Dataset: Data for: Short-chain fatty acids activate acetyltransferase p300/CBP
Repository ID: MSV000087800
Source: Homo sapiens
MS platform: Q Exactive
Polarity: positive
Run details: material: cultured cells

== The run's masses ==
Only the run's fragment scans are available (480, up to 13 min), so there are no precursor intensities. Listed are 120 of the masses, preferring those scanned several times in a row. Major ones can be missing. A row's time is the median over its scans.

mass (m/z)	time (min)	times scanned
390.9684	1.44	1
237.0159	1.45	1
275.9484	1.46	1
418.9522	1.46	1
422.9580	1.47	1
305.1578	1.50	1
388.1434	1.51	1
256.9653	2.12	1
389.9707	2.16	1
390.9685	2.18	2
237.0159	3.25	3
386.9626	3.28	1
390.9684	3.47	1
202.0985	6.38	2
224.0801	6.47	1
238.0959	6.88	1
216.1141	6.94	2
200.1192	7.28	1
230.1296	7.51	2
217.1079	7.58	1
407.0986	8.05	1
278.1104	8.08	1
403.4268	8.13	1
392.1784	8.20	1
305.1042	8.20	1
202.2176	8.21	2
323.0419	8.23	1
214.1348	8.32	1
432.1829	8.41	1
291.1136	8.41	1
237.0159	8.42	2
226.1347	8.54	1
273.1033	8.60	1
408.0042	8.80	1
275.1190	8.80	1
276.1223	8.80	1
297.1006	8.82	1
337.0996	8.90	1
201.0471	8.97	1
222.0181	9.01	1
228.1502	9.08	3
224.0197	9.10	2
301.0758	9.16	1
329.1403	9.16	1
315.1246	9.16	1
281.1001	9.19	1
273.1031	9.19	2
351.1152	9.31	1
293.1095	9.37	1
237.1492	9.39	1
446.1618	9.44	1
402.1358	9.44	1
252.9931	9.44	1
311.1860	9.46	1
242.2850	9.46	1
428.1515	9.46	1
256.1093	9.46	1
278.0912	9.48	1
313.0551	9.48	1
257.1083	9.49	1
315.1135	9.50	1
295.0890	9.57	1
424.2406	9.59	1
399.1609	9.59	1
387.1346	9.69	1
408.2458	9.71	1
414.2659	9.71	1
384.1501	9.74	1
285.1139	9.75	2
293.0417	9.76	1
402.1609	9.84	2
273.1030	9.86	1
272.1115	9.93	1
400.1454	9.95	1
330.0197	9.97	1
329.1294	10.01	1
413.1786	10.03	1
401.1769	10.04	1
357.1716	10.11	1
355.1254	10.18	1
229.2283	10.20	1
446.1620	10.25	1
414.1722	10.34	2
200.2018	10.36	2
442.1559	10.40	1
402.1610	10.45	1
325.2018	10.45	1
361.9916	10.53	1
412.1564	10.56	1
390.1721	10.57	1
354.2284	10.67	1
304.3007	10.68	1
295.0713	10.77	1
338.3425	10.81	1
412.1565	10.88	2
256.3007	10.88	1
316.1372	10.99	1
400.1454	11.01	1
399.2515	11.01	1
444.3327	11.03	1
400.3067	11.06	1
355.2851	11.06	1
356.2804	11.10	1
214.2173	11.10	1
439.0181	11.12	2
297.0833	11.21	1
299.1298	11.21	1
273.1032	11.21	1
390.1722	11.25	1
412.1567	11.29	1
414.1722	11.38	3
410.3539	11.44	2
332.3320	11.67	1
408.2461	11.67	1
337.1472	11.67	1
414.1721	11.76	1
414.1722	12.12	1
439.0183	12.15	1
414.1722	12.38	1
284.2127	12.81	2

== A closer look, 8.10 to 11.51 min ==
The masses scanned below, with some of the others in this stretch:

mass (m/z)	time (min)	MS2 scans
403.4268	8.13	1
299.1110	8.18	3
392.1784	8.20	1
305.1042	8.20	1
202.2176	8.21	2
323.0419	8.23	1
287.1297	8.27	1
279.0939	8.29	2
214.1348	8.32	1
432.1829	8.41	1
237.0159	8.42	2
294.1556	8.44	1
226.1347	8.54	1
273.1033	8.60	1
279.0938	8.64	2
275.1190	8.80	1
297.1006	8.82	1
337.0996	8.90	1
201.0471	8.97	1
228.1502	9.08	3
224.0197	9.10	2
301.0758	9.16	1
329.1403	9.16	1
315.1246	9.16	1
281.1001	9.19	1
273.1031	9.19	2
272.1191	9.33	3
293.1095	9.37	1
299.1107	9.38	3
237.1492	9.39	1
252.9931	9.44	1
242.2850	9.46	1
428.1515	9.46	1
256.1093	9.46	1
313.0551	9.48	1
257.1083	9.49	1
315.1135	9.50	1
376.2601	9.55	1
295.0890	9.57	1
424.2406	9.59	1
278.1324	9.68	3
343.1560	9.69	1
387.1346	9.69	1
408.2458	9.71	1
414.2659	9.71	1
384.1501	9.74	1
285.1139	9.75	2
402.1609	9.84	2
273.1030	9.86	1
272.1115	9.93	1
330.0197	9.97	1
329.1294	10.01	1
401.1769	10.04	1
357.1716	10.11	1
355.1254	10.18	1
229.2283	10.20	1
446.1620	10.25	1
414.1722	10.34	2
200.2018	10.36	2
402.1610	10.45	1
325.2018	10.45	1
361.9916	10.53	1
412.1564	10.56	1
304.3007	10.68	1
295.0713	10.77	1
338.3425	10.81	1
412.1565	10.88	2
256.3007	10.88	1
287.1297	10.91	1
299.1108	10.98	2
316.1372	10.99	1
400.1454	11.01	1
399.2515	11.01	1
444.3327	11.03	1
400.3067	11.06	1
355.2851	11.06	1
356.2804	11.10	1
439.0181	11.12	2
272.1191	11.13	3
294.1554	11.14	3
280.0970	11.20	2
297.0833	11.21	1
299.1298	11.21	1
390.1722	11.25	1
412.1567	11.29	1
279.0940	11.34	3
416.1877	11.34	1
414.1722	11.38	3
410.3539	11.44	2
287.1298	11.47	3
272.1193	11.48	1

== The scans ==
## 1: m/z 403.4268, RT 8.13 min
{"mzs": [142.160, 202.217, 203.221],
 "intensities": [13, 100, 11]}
Best ion formula, uncertain: C24H55N2O2+. Another ion of the same compound would help confirm this. Confidence 0.64.
Peak assignments:
  202.217 = C12H28NO+
  142.160 = C9H20N+

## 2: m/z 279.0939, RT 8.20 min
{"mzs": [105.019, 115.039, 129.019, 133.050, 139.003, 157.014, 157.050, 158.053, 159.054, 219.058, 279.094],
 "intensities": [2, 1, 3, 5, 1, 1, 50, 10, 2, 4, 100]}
Best ion formula, uncertain: C18H16OP+.

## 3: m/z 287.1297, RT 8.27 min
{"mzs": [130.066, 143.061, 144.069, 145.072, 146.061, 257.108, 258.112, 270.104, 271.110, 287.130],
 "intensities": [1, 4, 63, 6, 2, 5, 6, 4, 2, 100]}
Best ion formula, uncertain: C18H15N4+. Confidence 0.64.
Peak assignments:
  287.130 = C18H15N4+ (precursor)
  270.104 = C18H12N3+
  144.069 = C9H8N2+•
  143.061 = C9H7N2+

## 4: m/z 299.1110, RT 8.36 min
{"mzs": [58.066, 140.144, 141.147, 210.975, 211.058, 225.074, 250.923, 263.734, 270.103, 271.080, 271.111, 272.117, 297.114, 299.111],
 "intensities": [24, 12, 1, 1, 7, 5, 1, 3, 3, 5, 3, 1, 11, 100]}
The ion is C12H20NaO7+. This scan alone may not settle the call.

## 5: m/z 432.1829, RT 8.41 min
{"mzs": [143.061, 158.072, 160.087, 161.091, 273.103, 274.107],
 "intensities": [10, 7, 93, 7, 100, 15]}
Ranked ion formulas (unconfirmed): C19H26N7O3S+ 0.17. Fragments with one fitting formula: 160.087 C9H10N3+, 158.072 C9H8N3+, 143.061 C9H7N2+.

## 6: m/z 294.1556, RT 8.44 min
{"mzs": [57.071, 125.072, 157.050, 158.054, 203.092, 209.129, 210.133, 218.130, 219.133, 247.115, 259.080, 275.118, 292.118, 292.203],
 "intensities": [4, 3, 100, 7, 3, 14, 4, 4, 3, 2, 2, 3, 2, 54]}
Likely Triethyl citrate, CCOC(=O)CC(O)(CC(=O)OCC)C(=O)OCC (C12H20O7, [M+NH4]+). Confidence 0.85.
Peak assignments:
  157.050 = C7H9O4+
  57.071 = C4H9+
Possible structures for C12H20O7 [M+NH4]+ (probability):
  Triethyl citrate, CCOC(=O)CC(O)(CC(=O)OCC)C(=O)OCC: 85%
  something else: 15%

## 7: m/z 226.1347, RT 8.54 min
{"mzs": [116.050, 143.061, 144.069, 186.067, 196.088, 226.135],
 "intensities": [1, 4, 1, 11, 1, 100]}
Fragments with one fitting formula: 143.061 C9H7N2+, 116.050 C8H6N+.

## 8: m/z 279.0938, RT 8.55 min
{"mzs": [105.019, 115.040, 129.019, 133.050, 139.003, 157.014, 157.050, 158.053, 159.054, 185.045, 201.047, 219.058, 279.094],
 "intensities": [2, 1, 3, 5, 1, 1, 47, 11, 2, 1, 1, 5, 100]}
Best ion formula, uncertain: C18H16OP+.

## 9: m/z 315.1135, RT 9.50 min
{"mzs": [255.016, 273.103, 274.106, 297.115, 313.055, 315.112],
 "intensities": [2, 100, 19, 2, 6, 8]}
Ranked ion formulas (unconfirmed): C11H25O6P2+ 0.15; C20H15N2O2+ 0.10. Losses from the precursor: C2H2O to 273.103.

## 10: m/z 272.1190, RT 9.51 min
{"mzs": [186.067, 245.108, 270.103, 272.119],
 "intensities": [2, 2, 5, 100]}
Best ion formula, uncertain: C18H14N3+.

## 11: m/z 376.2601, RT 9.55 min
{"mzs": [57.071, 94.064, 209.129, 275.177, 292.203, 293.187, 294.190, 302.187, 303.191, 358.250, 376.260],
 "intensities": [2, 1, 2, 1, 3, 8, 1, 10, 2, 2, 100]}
Likely CC(C)(C)C(=O)Nc1cc(NC(=O)C(C)(C)C)cc(NC(=O)C(C)(C)C)c1 (C21H33N3O3, [M+H]+). Confidence 0.76. Class: Benzene and substituted derivatives.
Peak assignments:
  376.260 = C21H34N3O3+ (precursor)
  358.250 = C21H32N3O2+
  302.187 = C17H24N3O2+
  293.187 = C16H25N2O3+
  292.203 = C16H26N3O2+ (*Nc1cc(NC(=O)C(C)(C)C)cc(NC(=O)C(C)(C)C)c1)
  275.177 = C16H23N2O2+ (*c1cc(NC(=O)C(C)(C)C)cc(NC(=O)C(C)(C)C)c1)
  209.129 = C11H17N2O2+
  57.071 = C4H9+ (*C(C)(C)C)
Possible structures for C21H33N3O3 [M+H]+ (probability):
  CC(C)(C)C(=O)Nc1cc(NC(=O)C(C)(C)C)cc(NC(=O)C(C)(C)C)c1: 76%
  something else: 24%

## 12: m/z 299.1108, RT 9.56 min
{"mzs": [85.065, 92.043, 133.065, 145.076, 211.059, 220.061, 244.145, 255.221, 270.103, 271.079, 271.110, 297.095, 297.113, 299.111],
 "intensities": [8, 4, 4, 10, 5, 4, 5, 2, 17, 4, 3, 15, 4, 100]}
The ion is C12H20NaO7+. This scan alone may not settle the call.

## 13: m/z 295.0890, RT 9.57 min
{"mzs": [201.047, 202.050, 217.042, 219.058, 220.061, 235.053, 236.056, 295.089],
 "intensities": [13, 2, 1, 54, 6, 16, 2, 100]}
Likely O=P(Oc1ccccc1)(c1ccccc1)c1ccccc1 (C18H15O2P, [M+H]+). Confidence 0.74.
Peak assignments:
  295.089 = C18H16O2P+ (precursor)
  219.058 = C12H12O2P+
Possible structures for C18H15O2P [M+H]+ (probability):
  O=P(Oc1ccccc1)(c1ccccc1)c1ccccc1: 74%
  something else: 26%

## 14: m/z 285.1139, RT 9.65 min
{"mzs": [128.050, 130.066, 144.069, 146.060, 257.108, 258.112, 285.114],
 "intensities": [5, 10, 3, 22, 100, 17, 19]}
Best ion formula, uncertain: C18H13N4+.

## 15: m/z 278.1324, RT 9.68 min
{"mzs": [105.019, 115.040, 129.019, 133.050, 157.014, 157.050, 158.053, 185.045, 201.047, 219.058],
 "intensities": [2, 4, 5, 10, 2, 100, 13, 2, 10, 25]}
Likely Triethyl citrate, CCOC(=O)CC(O)(CC(=O)OCC)C(=O)OCC (C12H20O7, [M+H]+). What was isolated is the M+1 isotope of that ion. Confidence 0.81.

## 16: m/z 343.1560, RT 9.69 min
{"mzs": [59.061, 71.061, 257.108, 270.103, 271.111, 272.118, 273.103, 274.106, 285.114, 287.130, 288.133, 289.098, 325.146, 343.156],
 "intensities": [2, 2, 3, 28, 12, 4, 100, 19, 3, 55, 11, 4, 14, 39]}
Ranked ion formulas (unconfirmed): C18H25ClN2NaO+ 0.15; C21H19N4O+ 0.10. Losses from the precursor: H2O to 325.146.

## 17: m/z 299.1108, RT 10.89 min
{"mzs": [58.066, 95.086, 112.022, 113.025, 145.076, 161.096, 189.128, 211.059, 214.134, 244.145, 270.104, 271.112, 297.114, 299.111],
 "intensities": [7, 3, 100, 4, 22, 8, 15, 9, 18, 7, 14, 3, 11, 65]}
Best ion formula, uncertain: C12H20NaO7+. Much of the strong signal is not assigned to this ion.

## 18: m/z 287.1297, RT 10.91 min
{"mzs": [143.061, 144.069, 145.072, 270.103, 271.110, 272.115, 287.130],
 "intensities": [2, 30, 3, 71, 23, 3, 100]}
Best ion formula, uncertain: C18H15N4+. Confidence 0.67.
Peak assignments:
  287.130 = C18H15N4+ (precursor)
  270.103 = C18H12N3+
  144.069 = C9H8N2+•
Possible structures for C18H14N4 [M+H]+ (probability):
  Nc1ccc(-c2ccc(N)c3cccnc23)c2ncccc12 (in silico): 11%
  something else: 89%

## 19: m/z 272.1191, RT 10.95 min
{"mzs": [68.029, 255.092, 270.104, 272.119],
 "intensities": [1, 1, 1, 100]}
The ion is C18H14N3+.

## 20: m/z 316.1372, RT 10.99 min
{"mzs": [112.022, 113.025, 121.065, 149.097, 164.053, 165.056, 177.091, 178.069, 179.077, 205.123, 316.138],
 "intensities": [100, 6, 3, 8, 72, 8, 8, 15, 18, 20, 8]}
Ranked ion formulas (unconfirmed): C18H22NO2S+ 0.63. Top candidate: [M+H]+ of C18H21NO2S. Assuming C18H22NO2S+: fragment formulas: 205.123 C13H17O2+, 178.069 C10H12NS+, 177.091 C11H13O2+, 164.053 C9H10NS+, 149.097 C10H13O+, 112.022 C5H6NS+.

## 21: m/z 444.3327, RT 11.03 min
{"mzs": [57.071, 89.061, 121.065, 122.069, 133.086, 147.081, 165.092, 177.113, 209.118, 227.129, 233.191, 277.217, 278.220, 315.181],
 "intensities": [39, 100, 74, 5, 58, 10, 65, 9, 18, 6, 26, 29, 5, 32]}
Likely CC(C)(C)CC(C)(C)c1ccc(OCCOCCOCCOCCOCCO)cc1 (C24H42O6, [M+NH4]+). Confidence 0.76. Class: Benzene and substituted derivatives.
Peak assignments:
  315.181 = C16H27O6+ (*c1ccc(OCCOCCOCCOCCOCCO)cc1)
  233.191 = C16H25O+ (*CCOc1ccc(C(C)(C)CC(C)(C)C)cc1)
  227.129 = C12H19O4+
  209.118 = C12H17O3+
  165.092 = C10H13O2+
  147.081 = C10H11O+
  121.065 = C8H9O+
  57.071 = C4H9+ (*C(C)(C)C)
Possible structures for C24H42O6 [M+NH4]+ (probability):
  CC(C)(C)CC(C)(C)c1ccc(OCCOCCOCCOCCOCCO)cc1: 76%
  something else: 24%

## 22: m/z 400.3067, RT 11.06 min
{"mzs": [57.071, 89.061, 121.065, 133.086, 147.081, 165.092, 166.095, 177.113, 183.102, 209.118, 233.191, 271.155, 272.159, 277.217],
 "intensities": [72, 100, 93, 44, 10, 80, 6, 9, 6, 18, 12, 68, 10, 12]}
Likely Triton X-45(n=4), CC(C)(C)CC(C)(C)c1ccc(OCCOCCOCCOCCO)cc1 (C22H38O5, [M+NH4]+). Confidence 0.79.
Peak assignments:
  271.155 = C14H23O5+ (*c1ccc(OCCOCCOCCOCCO)cc1)
  209.118 = C12H17O3+
  183.102 = C10H15O3+
  165.092 = C10H13O2+
  147.081 = C10H11O+
  121.065 = C8H9O+
  57.071 = C4H9+ (*C(C)(C)C)
Possible structures for C22H38O5 [M+NH4]+ (probability):
  Triton X-45(n=4), CC(C)(C)CC(C)(C)c1ccc(OCCOCCOCCOCCO)cc1: 79%
  something else: 21%

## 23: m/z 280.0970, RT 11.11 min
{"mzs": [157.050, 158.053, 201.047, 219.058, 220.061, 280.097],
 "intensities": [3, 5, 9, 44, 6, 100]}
Best ion formula, uncertain: C18H16OP+. What was isolated is the M+1 isotope of that ion.

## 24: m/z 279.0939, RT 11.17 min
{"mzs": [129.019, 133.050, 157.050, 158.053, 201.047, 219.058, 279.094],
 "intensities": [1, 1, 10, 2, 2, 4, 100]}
Best ion formula, uncertain: C18H16OP+.

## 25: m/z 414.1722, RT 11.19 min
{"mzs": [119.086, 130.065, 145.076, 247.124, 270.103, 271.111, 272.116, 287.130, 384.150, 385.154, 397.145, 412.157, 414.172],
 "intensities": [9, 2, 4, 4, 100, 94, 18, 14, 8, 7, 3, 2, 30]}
Ranked ion formulas (unconfirmed): C24H26ClN3Na+ 0.16. Fragments with one fitting formula: 119.086 C9H11+.

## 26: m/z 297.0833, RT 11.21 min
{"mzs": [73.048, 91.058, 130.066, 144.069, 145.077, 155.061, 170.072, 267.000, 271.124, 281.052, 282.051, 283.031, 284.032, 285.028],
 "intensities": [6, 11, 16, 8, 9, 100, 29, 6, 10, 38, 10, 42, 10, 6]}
Fragments with one fitting formula: 145.077 C9H9N2+, 130.066 C9H8N+. Possible markers: 130.066 (indole methylene).

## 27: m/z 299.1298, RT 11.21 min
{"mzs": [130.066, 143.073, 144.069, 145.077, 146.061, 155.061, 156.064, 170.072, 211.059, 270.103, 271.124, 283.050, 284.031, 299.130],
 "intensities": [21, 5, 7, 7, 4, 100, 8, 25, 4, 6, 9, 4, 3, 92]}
Ranked ion formulas (unconfirmed): C11H19N6O2S+ 0.30; C19H15N4+ 0.14. Fragments with one fitting formula: 145.077 C9H9N2+, 130.066 C9H8N+. Possible markers: 130.066 (indole methylene).

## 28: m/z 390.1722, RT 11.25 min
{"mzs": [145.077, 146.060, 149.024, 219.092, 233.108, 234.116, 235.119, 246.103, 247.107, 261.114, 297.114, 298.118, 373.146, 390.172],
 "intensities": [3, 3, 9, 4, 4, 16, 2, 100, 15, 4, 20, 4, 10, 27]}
Best ion formula, uncertain: C25H20N5+. Confidence 0.66.
Peak assignments:
  390.172 = C25H20N5+ (precursor)
  373.146 = C25H17N4+
  297.114 = C19H13N4+
  261.114 = C16H13N4+
  246.103 = C16H12N3+
  234.116 = C16H14N2+•

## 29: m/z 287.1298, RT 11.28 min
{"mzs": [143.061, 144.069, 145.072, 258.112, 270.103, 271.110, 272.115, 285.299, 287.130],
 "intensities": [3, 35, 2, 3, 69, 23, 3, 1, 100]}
Best ion formula, uncertain: C18H15N4+. Confidence 0.67.
Peak assignments:
  287.130 = C18H15N4+ (precursor)
  270.103 = C18H12N3+
  144.069 = C9H8N2+•
  143.061 = C9H7N2+

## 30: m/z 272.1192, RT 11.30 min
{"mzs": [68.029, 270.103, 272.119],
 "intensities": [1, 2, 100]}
Best ion formula, uncertain: C18H14N3+.

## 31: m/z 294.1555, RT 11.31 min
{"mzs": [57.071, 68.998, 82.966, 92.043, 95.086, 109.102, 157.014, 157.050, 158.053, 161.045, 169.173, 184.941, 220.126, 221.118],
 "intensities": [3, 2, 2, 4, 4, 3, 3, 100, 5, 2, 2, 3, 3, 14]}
Likely Triethyl citrate, CCOC(=O)CC(O)(CC(=O)OCC)C(=O)OCC (C12H20O7, [M+NH4]+). Confidence 0.87.
Peak assignments:
  157.050 = C7H9O4+
  95.086 = C7H11+
Possible structures for C12H20O7 [M+NH4]+ (probability):
  Triethyl citrate, CCOC(=O)CC(O)(CC(=O)OCC)C(=O)OCC: 87%
  something else: 13%

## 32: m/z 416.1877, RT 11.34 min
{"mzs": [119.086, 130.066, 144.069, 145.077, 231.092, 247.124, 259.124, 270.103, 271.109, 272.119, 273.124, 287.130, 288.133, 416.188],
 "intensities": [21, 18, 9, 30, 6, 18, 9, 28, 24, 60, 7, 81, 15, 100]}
Fragments with one fitting formula: 145.077 C9H9N2+, 130.066 C9H8N+, 119.086 C9H11+. Possible markers: 130.066 (indole methylene).

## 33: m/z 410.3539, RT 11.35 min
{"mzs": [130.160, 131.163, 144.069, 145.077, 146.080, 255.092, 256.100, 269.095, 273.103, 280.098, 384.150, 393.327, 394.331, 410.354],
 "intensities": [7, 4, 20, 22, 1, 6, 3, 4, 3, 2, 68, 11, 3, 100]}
Losses from the precursor: NH3 to 393.327. Fragments with one fitting formula: 145.077 C9H9N2+, 130.160 C8H20N+.

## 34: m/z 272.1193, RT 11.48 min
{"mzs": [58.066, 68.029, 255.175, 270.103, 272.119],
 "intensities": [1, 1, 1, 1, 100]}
The ion is C18H14N3+. This scan alone may not settle the call.

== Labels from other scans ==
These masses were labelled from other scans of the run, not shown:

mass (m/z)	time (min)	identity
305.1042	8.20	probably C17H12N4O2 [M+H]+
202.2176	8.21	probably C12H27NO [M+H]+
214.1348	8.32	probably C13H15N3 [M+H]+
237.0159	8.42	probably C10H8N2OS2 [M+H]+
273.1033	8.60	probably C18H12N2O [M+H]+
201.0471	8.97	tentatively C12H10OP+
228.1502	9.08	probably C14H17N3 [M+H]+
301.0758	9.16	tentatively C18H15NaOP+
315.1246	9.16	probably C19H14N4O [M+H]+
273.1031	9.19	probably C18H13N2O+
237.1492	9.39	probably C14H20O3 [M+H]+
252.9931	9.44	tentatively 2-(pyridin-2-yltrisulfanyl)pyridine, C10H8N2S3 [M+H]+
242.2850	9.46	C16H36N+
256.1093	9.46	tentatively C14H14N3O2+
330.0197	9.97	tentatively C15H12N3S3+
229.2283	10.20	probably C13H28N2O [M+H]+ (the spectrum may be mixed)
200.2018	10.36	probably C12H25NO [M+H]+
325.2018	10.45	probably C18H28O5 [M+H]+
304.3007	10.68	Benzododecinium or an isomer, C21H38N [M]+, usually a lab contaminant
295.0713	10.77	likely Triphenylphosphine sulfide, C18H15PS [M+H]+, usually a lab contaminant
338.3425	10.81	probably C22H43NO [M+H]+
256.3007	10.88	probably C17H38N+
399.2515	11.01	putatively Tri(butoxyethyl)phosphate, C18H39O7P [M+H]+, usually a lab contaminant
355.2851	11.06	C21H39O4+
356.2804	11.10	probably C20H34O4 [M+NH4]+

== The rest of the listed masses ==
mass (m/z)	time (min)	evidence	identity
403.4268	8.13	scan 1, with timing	probably [2M+H]+ of the molecule that gives 202.2176 (C12H27NO)
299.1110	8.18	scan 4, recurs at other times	probably C12H20NaO7+ (perhaps background, or a peak's tail)
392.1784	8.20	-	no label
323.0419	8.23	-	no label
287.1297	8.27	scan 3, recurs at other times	tentatively C18H15N4+ (perhaps background, or a peak's tail)
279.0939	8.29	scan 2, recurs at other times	tentatively C18H16OP+ (perhaps background, or a peak's tail)
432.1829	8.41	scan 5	no label
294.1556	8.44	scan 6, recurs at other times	likely Triethyl citrate, C12H20O7 [M+NH4]+, usually a lab contaminant (perhaps background, or a peak's tail)
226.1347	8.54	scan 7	no label
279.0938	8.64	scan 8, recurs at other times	tentatively C18H16OP+ (perhaps background, or a peak's tail)
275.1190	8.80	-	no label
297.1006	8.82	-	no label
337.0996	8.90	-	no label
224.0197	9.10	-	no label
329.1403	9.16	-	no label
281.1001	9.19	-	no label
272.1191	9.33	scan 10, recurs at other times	tentatively C18H14N3+ (perhaps background, or a peak's tail)
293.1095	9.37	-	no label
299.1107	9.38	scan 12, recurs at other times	probably C12H20NaO7+ (perhaps background, or a peak's tail)
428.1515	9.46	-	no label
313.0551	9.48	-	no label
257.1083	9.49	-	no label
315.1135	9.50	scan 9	no label
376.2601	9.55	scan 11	likely CC(C)(C)C(=O)Nc1cc(NC(=O)C(C)(C)C)cc(NC(=O)C(C)(C)C)c1, C21H33N3O3 [M+H]+, usually a lab contaminant
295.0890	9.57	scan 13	likely O=P(Oc1ccccc1)(c1ccccc1)c1ccccc1, C18H15O2P [M+H]+, usually a lab contaminant
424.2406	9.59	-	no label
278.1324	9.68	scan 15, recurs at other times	perhaps an isotope peak of C12H21O7+ (perhaps background, or a peak's tail)
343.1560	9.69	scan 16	no label
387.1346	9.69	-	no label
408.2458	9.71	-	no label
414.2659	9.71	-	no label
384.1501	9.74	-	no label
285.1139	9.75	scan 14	tentatively C18H13N4+
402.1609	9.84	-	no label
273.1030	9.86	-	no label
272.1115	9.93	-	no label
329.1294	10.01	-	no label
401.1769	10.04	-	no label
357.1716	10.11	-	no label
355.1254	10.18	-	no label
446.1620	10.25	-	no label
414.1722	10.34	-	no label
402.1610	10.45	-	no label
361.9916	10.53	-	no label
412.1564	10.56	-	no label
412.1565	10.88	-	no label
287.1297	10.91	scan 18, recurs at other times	tentatively C18H15N4+ (perhaps background, or a peak's tail)
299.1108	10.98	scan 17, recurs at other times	tentatively C12H20NaO7+ (the spectrum may be mixed) (perhaps background, or a peak's tail)
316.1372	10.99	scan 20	no label
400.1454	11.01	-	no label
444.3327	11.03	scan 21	likely CC(C)(C)CC(C)(C)c1ccc(OCCOCCOCCOCCOCCO)cc1, C24H42O6 [M+NH4]+, usually a lab contaminant
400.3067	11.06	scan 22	likely Triton X-45(n=4), C22H38O5 [M+NH4]+, usually a lab contaminant
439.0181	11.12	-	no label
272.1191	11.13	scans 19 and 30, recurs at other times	probably C18H14N3+ (perhaps background, or a peak's tail)
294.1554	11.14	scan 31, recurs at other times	likely Triethyl citrate, C12H20O7 [M+NH4]+, usually a lab contaminant (perhaps background, or a peak's tail)
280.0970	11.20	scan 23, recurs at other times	perhaps an isotope peak of C18H16OP+ (perhaps background, or a peak's tail)
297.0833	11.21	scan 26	no label
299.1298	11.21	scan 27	no label
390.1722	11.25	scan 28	tentatively C25H20N5+
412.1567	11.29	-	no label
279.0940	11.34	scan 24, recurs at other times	tentatively C18H16OP+ (perhaps background, or a peak's tail)
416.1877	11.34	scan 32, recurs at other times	no label (perhaps background, or a peak's tail)
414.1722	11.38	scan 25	no label
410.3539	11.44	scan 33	no label
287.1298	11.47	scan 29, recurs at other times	tentatively C18H15N4+ (perhaps background, or a peak's tail)
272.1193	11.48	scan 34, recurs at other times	probably C18H14N3+ (perhaps background, or a peak's tail)

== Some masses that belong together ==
- At 8.21 min, 2 masses probably come from one molecule, C12H27NO: 202.2176 [M+H]+ and 403.4268 [2M+H]+.